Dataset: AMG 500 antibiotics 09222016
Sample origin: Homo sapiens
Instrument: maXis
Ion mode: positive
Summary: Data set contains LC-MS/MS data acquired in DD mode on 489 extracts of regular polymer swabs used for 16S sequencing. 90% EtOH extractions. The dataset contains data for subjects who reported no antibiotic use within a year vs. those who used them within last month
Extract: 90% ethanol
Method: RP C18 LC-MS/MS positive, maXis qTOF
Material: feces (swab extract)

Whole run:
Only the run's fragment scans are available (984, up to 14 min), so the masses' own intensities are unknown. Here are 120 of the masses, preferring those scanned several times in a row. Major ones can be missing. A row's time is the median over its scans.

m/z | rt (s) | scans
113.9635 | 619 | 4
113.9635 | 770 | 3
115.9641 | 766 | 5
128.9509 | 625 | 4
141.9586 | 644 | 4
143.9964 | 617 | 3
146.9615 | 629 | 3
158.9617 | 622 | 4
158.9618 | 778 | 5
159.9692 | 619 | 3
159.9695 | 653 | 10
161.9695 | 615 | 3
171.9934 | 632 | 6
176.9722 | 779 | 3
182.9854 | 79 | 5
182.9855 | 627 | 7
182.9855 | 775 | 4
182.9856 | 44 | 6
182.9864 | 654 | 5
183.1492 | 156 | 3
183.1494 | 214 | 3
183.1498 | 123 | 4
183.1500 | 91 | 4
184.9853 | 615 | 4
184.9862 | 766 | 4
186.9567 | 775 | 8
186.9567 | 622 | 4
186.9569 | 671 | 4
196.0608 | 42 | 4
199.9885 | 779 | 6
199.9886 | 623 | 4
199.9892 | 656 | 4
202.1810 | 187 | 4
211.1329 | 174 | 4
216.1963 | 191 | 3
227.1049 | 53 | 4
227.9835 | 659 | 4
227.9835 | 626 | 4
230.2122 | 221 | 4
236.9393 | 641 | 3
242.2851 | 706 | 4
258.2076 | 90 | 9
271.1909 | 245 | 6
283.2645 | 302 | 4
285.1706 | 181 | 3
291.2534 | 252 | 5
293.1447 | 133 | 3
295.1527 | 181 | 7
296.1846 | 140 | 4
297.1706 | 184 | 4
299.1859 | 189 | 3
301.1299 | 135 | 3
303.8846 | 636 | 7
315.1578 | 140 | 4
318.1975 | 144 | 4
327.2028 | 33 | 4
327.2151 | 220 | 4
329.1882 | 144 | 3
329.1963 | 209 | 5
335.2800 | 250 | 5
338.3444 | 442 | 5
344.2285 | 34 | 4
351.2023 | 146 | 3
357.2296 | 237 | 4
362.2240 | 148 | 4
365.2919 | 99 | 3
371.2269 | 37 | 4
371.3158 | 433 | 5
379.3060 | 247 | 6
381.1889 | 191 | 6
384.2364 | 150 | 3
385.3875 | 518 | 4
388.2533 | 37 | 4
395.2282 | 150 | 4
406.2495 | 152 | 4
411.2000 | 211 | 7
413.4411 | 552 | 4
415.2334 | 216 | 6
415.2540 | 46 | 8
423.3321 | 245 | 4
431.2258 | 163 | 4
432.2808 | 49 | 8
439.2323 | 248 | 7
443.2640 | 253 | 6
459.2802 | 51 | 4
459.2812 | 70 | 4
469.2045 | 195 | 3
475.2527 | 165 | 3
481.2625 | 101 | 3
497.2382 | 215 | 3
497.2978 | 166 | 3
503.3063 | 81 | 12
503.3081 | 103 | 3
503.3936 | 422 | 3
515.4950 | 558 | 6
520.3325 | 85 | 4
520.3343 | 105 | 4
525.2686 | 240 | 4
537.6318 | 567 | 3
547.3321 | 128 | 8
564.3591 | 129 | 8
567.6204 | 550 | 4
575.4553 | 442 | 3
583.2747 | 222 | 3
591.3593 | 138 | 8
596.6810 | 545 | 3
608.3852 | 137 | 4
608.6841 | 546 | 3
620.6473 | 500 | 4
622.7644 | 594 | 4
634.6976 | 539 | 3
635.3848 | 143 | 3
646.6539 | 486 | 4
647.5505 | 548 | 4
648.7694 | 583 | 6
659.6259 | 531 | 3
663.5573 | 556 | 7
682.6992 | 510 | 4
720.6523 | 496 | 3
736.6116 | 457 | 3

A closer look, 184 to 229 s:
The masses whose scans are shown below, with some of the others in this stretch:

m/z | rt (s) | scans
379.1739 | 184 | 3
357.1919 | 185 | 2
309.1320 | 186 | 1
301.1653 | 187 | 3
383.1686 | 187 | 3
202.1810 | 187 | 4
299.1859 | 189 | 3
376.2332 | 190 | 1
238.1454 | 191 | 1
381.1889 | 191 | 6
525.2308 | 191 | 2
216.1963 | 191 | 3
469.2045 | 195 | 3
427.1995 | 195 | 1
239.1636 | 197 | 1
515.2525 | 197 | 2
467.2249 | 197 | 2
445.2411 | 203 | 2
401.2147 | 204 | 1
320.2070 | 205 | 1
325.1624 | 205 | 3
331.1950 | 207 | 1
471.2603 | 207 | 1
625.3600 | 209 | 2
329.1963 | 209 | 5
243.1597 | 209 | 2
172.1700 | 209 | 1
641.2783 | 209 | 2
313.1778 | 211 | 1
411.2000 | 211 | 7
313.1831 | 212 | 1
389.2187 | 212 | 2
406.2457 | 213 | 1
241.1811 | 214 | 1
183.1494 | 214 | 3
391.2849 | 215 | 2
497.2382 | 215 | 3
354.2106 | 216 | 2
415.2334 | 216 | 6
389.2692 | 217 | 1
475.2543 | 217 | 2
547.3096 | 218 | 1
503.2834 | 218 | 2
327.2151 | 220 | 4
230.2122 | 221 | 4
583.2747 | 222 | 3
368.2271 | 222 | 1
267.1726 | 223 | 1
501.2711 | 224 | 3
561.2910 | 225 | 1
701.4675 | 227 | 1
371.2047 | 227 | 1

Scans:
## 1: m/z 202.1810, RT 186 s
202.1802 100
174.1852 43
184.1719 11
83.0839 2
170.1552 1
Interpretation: C11H24NO2+; most likely C11H23NO2 as [M+H]+. No structure assigned. A better scan would help confirm this.
Peaks:
- m/z 202.1802 C11H24NO2+ (precursor)
- m/z 174.1852 C10H24NO+

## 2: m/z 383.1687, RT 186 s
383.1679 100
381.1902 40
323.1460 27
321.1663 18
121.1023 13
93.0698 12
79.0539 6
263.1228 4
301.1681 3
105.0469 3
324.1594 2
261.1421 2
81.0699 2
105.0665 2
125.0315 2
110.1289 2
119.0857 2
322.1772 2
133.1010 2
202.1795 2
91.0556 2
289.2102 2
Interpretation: C17H28NaO8+; most likely C17H28O8 as [M+Na]+. No structure assigned.
Structure candidates for C17H28O8 [M+Na]+, most likely first:
- 4,6,8-triacetyloxynonan-2-yl acetate, CC(=O)OC(C)CC(CC(CC(C)OC(C)=O)OC(C)=O)OC(C)=O: 25%
- [5-acetyloxy-3,3-bis(2-acetyloxyethyl)pentyl] acetate, CC(=O)OCCC(CCOC(C)=O)(CCOC(C)=O)CCOC(C)=O: 23%
- [(2R,3R,4R,5S)-3,4,5-triacetyloxynonan-2-yl] acetate, CCCCC(OC(C)=O)C(OC(C)=O)C(OC(C)=O)C(C)OC(C)=O: 8%
- other: 44%
Peaks:
- m/z 383.1679 C17H28NaO8+ (precursor)
- m/z 323.1460 C15H24NaO6+
- m/z 321.1663 C16H26NaO5+
- m/z 133.1010 C10H13+
- m/z 119.0857 C9H11+
- m/z 93.0698 C7H9+
- m/z 81.0699 C6H9+
- m/z 79.0539 C6H7+

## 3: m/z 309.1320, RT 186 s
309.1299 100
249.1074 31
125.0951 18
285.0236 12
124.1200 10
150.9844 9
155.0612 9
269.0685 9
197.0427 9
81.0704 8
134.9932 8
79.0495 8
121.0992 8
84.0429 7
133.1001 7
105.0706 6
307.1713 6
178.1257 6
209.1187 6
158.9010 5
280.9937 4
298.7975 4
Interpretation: Tentative composition C14H22NaO6+. A better scan would help confirm this.

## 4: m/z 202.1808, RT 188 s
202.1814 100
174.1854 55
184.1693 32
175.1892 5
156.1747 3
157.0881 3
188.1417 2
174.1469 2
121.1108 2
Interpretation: C11H24NO2+; most likely C11H23NO2 as [M+H]+. No structure assigned.
Structure candidates for C11H23NO2 [M+H]+, most likely first:
- CCCCCCCCN(C=O)CCO (in silico): 18%
- other: 82%
Peaks:
- m/z 202.1814 C11H24NO2+ (precursor)
- m/z 184.1693 C11H22NO+
- m/z 174.1854 C10H24NO+
- m/z 156.1747 C10H22N+

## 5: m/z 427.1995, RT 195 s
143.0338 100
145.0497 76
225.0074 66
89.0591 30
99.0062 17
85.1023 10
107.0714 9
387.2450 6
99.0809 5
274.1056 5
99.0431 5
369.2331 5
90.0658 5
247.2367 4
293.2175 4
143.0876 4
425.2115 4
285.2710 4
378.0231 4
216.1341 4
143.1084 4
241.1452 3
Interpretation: C18H35O9S+; most likely C18H34O9S as [M+H]+. No structure assigned. Class: Fatty Acyls.
Structure candidates for C18H34O9S [M+H]+, most likely first:
- CCCCCCCCCCOCCOCCOC(=O)CC(C(=O)O)S(=O)(=O)O (in silico): 9%
- CCCCCCCCCCOCCOCCOC(=O)C(CC(=O)O)S(=O)(=O)O (in silico): 7%
- other: 84%
Peaks:
- m/z 225.0074 C6H9O7S+
- m/z 145.0497 C6H9O4+
- m/z 143.0338 C6H7O4+
- m/z 99.0809 C6H11O+
- m/z 99.0431 C5H7O2+
- m/z 89.0591 C4H9O2+

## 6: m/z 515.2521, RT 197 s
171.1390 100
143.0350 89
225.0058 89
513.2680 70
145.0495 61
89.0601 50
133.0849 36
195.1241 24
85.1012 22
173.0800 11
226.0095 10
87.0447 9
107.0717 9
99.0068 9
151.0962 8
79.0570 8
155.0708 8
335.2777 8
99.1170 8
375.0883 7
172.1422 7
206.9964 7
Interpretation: C22H43O11S+; most likely C22H42O11S as [M+H]+. No structure assigned.
Structure candidates for C22H42O11S [M+H]+, most likely first:
- CCCCCCCCCCOCCOCCOCCOCCOC(=O)CC(C(=O)O)S(=O)(=O)O (in silico): 11%
- CCCCCCCCCCOCCOCCOCCOCCOC(=O)C(CC(=O)O)S(=O)(=O)O (in silico): 5%
- other: 84%
Peaks:
- m/z 335.2777 C18H39O5+
- m/z 225.0058 C6H9O7S+
- m/z 206.9964 C6H7O6S+
- m/z 173.0800 C8H13O4+
- m/z 171.1390 C10H19O2+
- m/z 155.0708 C8H11O3+
- m/z 151.0962 C6H15O4+
- m/z 145.0495 C6H9O4+
- m/z 133.0849 C6H13O3+
- m/z 99.1170 C7H15+
- m/z 99.0068 C4H3O3+
- m/z 89.0601 C4H9O2+
- m/z 87.0447 C4H7O2+
- m/z 85.1012 C6H13+

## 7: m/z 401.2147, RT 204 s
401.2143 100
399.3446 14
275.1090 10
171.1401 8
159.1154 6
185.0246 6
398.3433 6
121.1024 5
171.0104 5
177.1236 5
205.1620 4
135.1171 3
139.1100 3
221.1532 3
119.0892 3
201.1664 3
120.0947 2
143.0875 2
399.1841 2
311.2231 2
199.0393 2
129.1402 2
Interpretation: Fragments with one fitting formula: 135.1171 C10H15+. Formula: undetermined. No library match.

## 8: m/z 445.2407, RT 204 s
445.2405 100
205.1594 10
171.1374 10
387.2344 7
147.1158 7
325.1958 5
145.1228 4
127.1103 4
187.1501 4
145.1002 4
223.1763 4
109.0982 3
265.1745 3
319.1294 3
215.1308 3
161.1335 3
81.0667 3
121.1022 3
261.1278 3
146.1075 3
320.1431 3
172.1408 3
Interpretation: C20H38NaO9+; most likely C20H38O9 as [M+Na]+. No structure assigned. A better scan would help confirm this.
Structure candidates for C20H38O9 [M+Na]+, most likely first:
- CCCCCCCC(=O)OCCOCCOCCOCCOCCOCC(=O)O: 47%
- CCCCC(CC)C(=O)OCCOCCOCCOCCOCCOCC(=O)O: 6%
- other: 47%
Peaks:
- m/z 445.2405 C20H38NaO9+ (precursor)
- m/z 387.2344 C18H36NaO7+
- m/z 205.1594 C14H21O+
- m/z 171.1374 C10H19O2+
- m/z 147.1158 C11H15+
- m/z 145.1228 C8H17O2+
- m/z 145.1002 C11H13+

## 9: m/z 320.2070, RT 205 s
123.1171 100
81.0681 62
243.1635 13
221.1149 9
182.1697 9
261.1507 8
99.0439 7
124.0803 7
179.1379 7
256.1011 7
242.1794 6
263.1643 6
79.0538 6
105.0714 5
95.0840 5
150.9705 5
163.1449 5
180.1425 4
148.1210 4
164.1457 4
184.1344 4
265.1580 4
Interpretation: Tentative composition C15H30NO6+. A better scan would help confirm this.
Peaks:
- m/z 123.1171 C9H15+
- m/z 99.0439 C5H7O2+
- m/z 79.0538 C6H7+

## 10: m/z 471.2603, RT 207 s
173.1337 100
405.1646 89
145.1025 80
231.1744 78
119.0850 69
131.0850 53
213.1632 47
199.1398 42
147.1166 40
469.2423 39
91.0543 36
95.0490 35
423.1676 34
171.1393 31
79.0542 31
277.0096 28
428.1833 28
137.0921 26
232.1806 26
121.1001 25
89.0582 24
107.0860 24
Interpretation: Composition C24H39O9+; not identified further. A better scan would help confirm this.

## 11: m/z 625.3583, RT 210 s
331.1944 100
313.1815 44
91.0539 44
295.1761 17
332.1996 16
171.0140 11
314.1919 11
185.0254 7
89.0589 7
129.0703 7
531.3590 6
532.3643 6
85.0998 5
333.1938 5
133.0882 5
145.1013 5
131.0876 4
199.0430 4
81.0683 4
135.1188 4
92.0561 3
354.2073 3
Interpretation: Tentative composition C34H57O6S2+. Class: Benzene and substituted derivatives.
Peaks:
- m/z 331.1944 C17H31O4S+
- m/z 295.1761 C14H31O2S2+
- m/z 199.0430 C9H11O3S+
- m/z 185.0254 C8H9O3S+
- m/z 171.0140 C4H11O3S2+
- m/z 145.1013 C11H13+
- m/z 129.0703 C10H9+
- m/z 91.0539 C7H7+

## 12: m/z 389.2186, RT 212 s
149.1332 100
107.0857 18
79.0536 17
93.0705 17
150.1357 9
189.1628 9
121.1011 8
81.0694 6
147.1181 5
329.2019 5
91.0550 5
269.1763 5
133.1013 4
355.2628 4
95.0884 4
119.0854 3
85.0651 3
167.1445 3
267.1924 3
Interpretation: C19H33O8+; most likely C19H32O8 as [M+H]+. No structure assigned.
Peaks:
- m/z 269.1763 C15H25O4+
- m/z 189.1628 C14H21+
- m/z 149.1332 C11H17+
- m/z 133.1013 C10H13+
- m/z 121.1011 C9H13+
- m/z 107.0857 C8H11+
- m/z 93.0705 C7H9+
- m/z 91.0550 C7H7+
- m/z 81.0694 C6H9+
- m/z 79.0536 C6H7+

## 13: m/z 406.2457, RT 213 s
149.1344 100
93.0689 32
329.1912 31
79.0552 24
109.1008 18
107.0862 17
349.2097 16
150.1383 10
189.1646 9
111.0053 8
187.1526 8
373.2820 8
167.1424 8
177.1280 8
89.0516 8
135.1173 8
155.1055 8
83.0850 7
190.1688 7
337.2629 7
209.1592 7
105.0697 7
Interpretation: Appears at about the same time as scan 12, and the two masses fit one molecule, C19H32O8, as [M+H]+ there and [M+NH4]+ here. So this ion is probably C19H36NO8+.

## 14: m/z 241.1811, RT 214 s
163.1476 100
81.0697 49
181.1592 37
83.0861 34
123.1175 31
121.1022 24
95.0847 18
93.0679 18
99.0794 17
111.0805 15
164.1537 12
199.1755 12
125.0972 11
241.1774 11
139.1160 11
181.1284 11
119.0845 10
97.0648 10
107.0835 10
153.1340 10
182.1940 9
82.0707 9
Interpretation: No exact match. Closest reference: 3-hydroxylauric acid, CCCCCCCCCC(O)CC(=O)O ([M+H-H2O]+ 199.1693), shifted by +42.0106 (+C2H2O). Ion formula C14H25O3+. Probably an acetyl group added; the site is not known. The formula is firmer than the structure.
Peaks:
- m/z 241.1774 C14H25O3+ (precursor)
- m/z 181.1592 C12H21O+
- m/z 163.1476 C12H19+
- m/z 123.1175 C9H15+
- m/z 111.0805 C7H11O+
- m/z 99.0794 C6H11O+
- m/z 97.0648 C6H9O+
- m/z 95.0847 C7H11+
- m/z 83.0861 C6H11+
- m/z 81.0697 C6H9+

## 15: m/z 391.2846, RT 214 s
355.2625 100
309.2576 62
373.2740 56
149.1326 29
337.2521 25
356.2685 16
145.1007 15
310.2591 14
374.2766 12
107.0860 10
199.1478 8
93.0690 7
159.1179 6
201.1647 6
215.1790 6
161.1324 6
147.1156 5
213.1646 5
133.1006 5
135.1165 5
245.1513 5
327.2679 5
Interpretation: Neutral formula C24H38O4 ([M+H]+); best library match 12-Ketolithocholic acid, SMILES C12CC(=O)C3(C)C(C(C)CCC(=O)O)CCC3C1CCC1CC(O)CCC12C.
Peaks:
- m/z 373.2740 C24H37O3+
- m/z 355.2625 C24H35O2+
- m/z 337.2521 C24H33O+
- m/z 327.2679 C23H35O+
- m/z 309.2576 C23H33+
- m/z 215.1790 C16H23+
- m/z 213.1646 C16H21+
- m/z 201.1647 C15H21+
- m/z 199.1478 C15H19+
- m/z 161.1324 C12H17+
- m/z 149.1326 C11H17+
- m/z 145.1007 C11H13+
- m/z 135.1165 C10H15+
- m/z 133.1006 C10H13+
- m/z 107.0860 C8H11+
- m/z 93.0690 C7H9+

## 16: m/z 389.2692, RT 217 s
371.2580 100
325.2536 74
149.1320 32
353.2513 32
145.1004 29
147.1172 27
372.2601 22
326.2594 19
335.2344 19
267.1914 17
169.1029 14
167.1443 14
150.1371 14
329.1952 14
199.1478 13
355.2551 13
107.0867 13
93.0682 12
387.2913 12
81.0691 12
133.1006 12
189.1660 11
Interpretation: Composition C24H37O4+; not identified further. A better scan would help confirm this.
Peaks:
- m/z 371.2580 C24H35O3+
- m/z 325.2536 C23H33O+
- m/z 199.1478 C15H19+
- m/z 149.1320 C11H17+
- m/z 147.1172 C11H15+
- m/z 145.1004 C11H13+
- m/z 133.1006 C10H13+
- m/z 81.0691 C6H9+

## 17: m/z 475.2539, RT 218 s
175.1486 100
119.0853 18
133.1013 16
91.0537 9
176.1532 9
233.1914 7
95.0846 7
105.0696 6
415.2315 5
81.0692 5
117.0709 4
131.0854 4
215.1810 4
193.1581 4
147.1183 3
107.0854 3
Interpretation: Formula C23H38O10 ([M+H]+), rings plus double bonds: 5. No structure assigned.
Peaks:
- m/z 415.2315 C21H35O8+
- m/z 175.1486 C13H19+
- m/z 133.1013 C10H13+
- m/z 131.0854 C10H11+
- m/z 119.0853 C9H11+
- m/z 105.0696 C8H9+
- m/z 95.0846 C7H11+
- m/z 91.0537 C7H7+
- m/z 81.0692 C6H9+

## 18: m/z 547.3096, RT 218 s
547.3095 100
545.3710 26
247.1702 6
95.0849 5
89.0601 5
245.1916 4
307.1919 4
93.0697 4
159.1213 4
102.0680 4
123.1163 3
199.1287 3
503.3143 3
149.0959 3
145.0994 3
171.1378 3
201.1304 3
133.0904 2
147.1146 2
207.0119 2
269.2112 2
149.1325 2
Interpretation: Fragments with one fitting formula: 149.1325 C11H17+, 123.1163 C9H15+, 95.0849 C7H11+, 93.0697 C7H9+, 89.0601 C4H9O2+. Possible markers: 89.0601 (polyethylene glycol unit). Formula: undetermined. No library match.

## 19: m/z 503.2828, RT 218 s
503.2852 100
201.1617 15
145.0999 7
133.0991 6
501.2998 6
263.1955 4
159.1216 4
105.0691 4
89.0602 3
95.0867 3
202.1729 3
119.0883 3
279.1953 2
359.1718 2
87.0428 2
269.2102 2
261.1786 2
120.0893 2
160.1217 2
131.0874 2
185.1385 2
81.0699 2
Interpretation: Fragments with one fitting formula: 105.0691 C8H9+, 89.0602 C4H9O2+, 81.0699 C6H9+. Possible markers: 89.0602 (polyethylene glycol unit). Formula: undetermined. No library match.

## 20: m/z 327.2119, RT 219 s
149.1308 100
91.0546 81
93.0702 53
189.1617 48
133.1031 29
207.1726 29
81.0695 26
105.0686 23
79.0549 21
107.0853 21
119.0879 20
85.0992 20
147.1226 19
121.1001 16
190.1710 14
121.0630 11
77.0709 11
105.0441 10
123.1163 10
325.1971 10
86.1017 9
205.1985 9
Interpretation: Fragments with one fitting formula: 123.1163 C9H15+, 107.0853 C8H11+, 105.0441 C6H5N2+, 93.0702 C7H9+, 91.0546 C7H7+, 81.0695 C6H9+, 79.0549 C6H7+, 77.0709 C2H9N2O+. Possible markers: 91.0546 (benzyl or tropylium). Formula: undetermined. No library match.

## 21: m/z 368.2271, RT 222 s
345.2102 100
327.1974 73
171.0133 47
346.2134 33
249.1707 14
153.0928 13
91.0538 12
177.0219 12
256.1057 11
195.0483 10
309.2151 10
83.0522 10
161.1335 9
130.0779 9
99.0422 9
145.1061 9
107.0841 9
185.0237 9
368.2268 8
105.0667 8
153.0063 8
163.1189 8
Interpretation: Fragments with one fitting formula: 91.0538 C7H7+. Formula: undetermined. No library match.

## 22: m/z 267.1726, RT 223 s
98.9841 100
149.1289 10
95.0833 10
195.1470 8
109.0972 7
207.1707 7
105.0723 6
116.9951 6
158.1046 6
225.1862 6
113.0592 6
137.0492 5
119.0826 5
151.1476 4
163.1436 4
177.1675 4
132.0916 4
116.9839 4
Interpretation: C12H28O4P+; most likely C12H27O4P as [M+H]+. No structure assigned. Class: Organic phosphoric acids and derivatives.
Structure candidates for C12H27O4P [M+H]+, most likely first:
- Tributyl phosphate, CCCCOP(=O)(OCCCC)OCCCC: 17%
- other: 83%
Peaks:
- m/z 151.1476 C11H19+
- m/z 98.9841 H4O4P+

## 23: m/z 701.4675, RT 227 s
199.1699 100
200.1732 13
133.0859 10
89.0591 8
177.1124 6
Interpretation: Tentatively CCCCCCCCCC(=O)OCCOCCOCCOCCOCCOCCOCCOCCOCCOCCOCCOCCO (C34H68O14, [M+H]+).
Structure candidates for C34H68O14 [M+H]+, most likely first:
- CCCCCCCCCC(=O)OCCOCCOCCOCCOCCOCCOCCOCCOCCOCCOCCOCCO: 68%
- other: 32%
Peaks:
- m/z 199.1699 C12H23O2+
- m/z 177.1124 C8H17O4+
- m/z 133.0859 C6H13O3+
- m/z 89.0591 C4H9O2+

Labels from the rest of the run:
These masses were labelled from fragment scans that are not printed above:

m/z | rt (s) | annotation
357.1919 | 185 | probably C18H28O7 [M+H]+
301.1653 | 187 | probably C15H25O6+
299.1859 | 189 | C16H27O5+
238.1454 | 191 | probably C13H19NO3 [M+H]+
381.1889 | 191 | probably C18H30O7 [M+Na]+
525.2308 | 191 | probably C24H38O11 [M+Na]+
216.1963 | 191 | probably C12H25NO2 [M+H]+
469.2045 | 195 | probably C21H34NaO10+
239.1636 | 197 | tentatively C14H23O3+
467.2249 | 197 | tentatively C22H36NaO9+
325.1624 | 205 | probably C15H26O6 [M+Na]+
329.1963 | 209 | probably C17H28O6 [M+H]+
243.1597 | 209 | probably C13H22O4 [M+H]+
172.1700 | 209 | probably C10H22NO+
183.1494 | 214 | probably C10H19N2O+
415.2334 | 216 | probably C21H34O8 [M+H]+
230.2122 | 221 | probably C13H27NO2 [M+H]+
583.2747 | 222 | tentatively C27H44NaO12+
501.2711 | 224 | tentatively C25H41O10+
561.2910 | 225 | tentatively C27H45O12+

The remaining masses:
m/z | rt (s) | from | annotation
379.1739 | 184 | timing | probably [M+Na]+ of the molecule that gives 357.1919 (C18H28O7)
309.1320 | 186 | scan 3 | tentatively C14H22NaO6+
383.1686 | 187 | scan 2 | probably C17H28O8 [M+Na]+
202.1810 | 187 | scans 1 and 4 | probably C11H23NO2 [M+H]+
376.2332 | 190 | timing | probably [M+NH4]+ of the molecule that gives 381.1889 (C18H30O7)
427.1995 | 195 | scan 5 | probably C18H34O9S [M+H]+
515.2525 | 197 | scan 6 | probably C22H42O11S [M+H]+
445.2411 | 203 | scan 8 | probably C20H38O9 [M+Na]+
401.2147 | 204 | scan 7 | not assigned
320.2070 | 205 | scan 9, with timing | probably [M+NH4]+ of the molecule that gives 325.1624 (C15H26O6)
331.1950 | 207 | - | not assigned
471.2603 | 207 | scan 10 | probably C24H39O9+
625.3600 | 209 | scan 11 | tentatively C34H57O6S2+
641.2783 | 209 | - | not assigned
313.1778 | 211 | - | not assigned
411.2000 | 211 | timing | probably [M+Na]+ of the molecule that gives 389.2187 (C19H32O8)
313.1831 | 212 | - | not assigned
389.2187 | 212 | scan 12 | probably C19H32O8 [M+H]+
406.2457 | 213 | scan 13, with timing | probably [M+NH4]+ of the molecule that gives 389.2187 (C19H32O8)
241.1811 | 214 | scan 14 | C14H25O3+
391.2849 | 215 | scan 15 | putatively 12-Ketolithocholic acid, C24H38O4 [M+H]+
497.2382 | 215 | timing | probably [M+Na]+ of the molecule that gives 475.2543 (C23H38O10)
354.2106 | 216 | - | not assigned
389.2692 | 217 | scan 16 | probably C24H37O4+
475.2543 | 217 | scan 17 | probably C23H38O10 [M+H]+
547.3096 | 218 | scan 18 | not assigned
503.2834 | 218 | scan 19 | not assigned
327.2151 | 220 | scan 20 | not assigned
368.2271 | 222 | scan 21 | not assigned
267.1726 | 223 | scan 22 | probably C12H27O4P [M+H]+
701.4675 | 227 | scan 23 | tentatively CCCCCCCCCC(=O)OCCOCCOCCOCCOCCOCCOCCOCCOCCOCCOCCOCCO, C34H68O14 [M+H]+, usually a lab contaminant
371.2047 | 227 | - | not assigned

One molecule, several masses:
- At 185 s, 2 masses probably come from one molecule, C18H28O7: 357.1919 [M+H]+ and 379.1739 [M+Na]+.
- At 191 s, 2 masses probably come from one molecule, C18H30O7: 381.1889 [M+Na]+ and 376.2332 [M+NH4]+.
- At 205 s, 2 masses probably come from one molecule, C15H26O6: 325.1624 [M+Na]+ and 320.2070 [M+NH4]+.
- At 212 s, 3 masses probably come from one molecule, C19H32O8: 389.2187 [M+H]+, 411.2000 [M+Na]+ and 406.2457 [M+NH4]+.
- At 217 s, 2 masses probably come from one molecule, C23H38O10: 475.2543 [M+H]+ and 497.2382 [M+Na]+.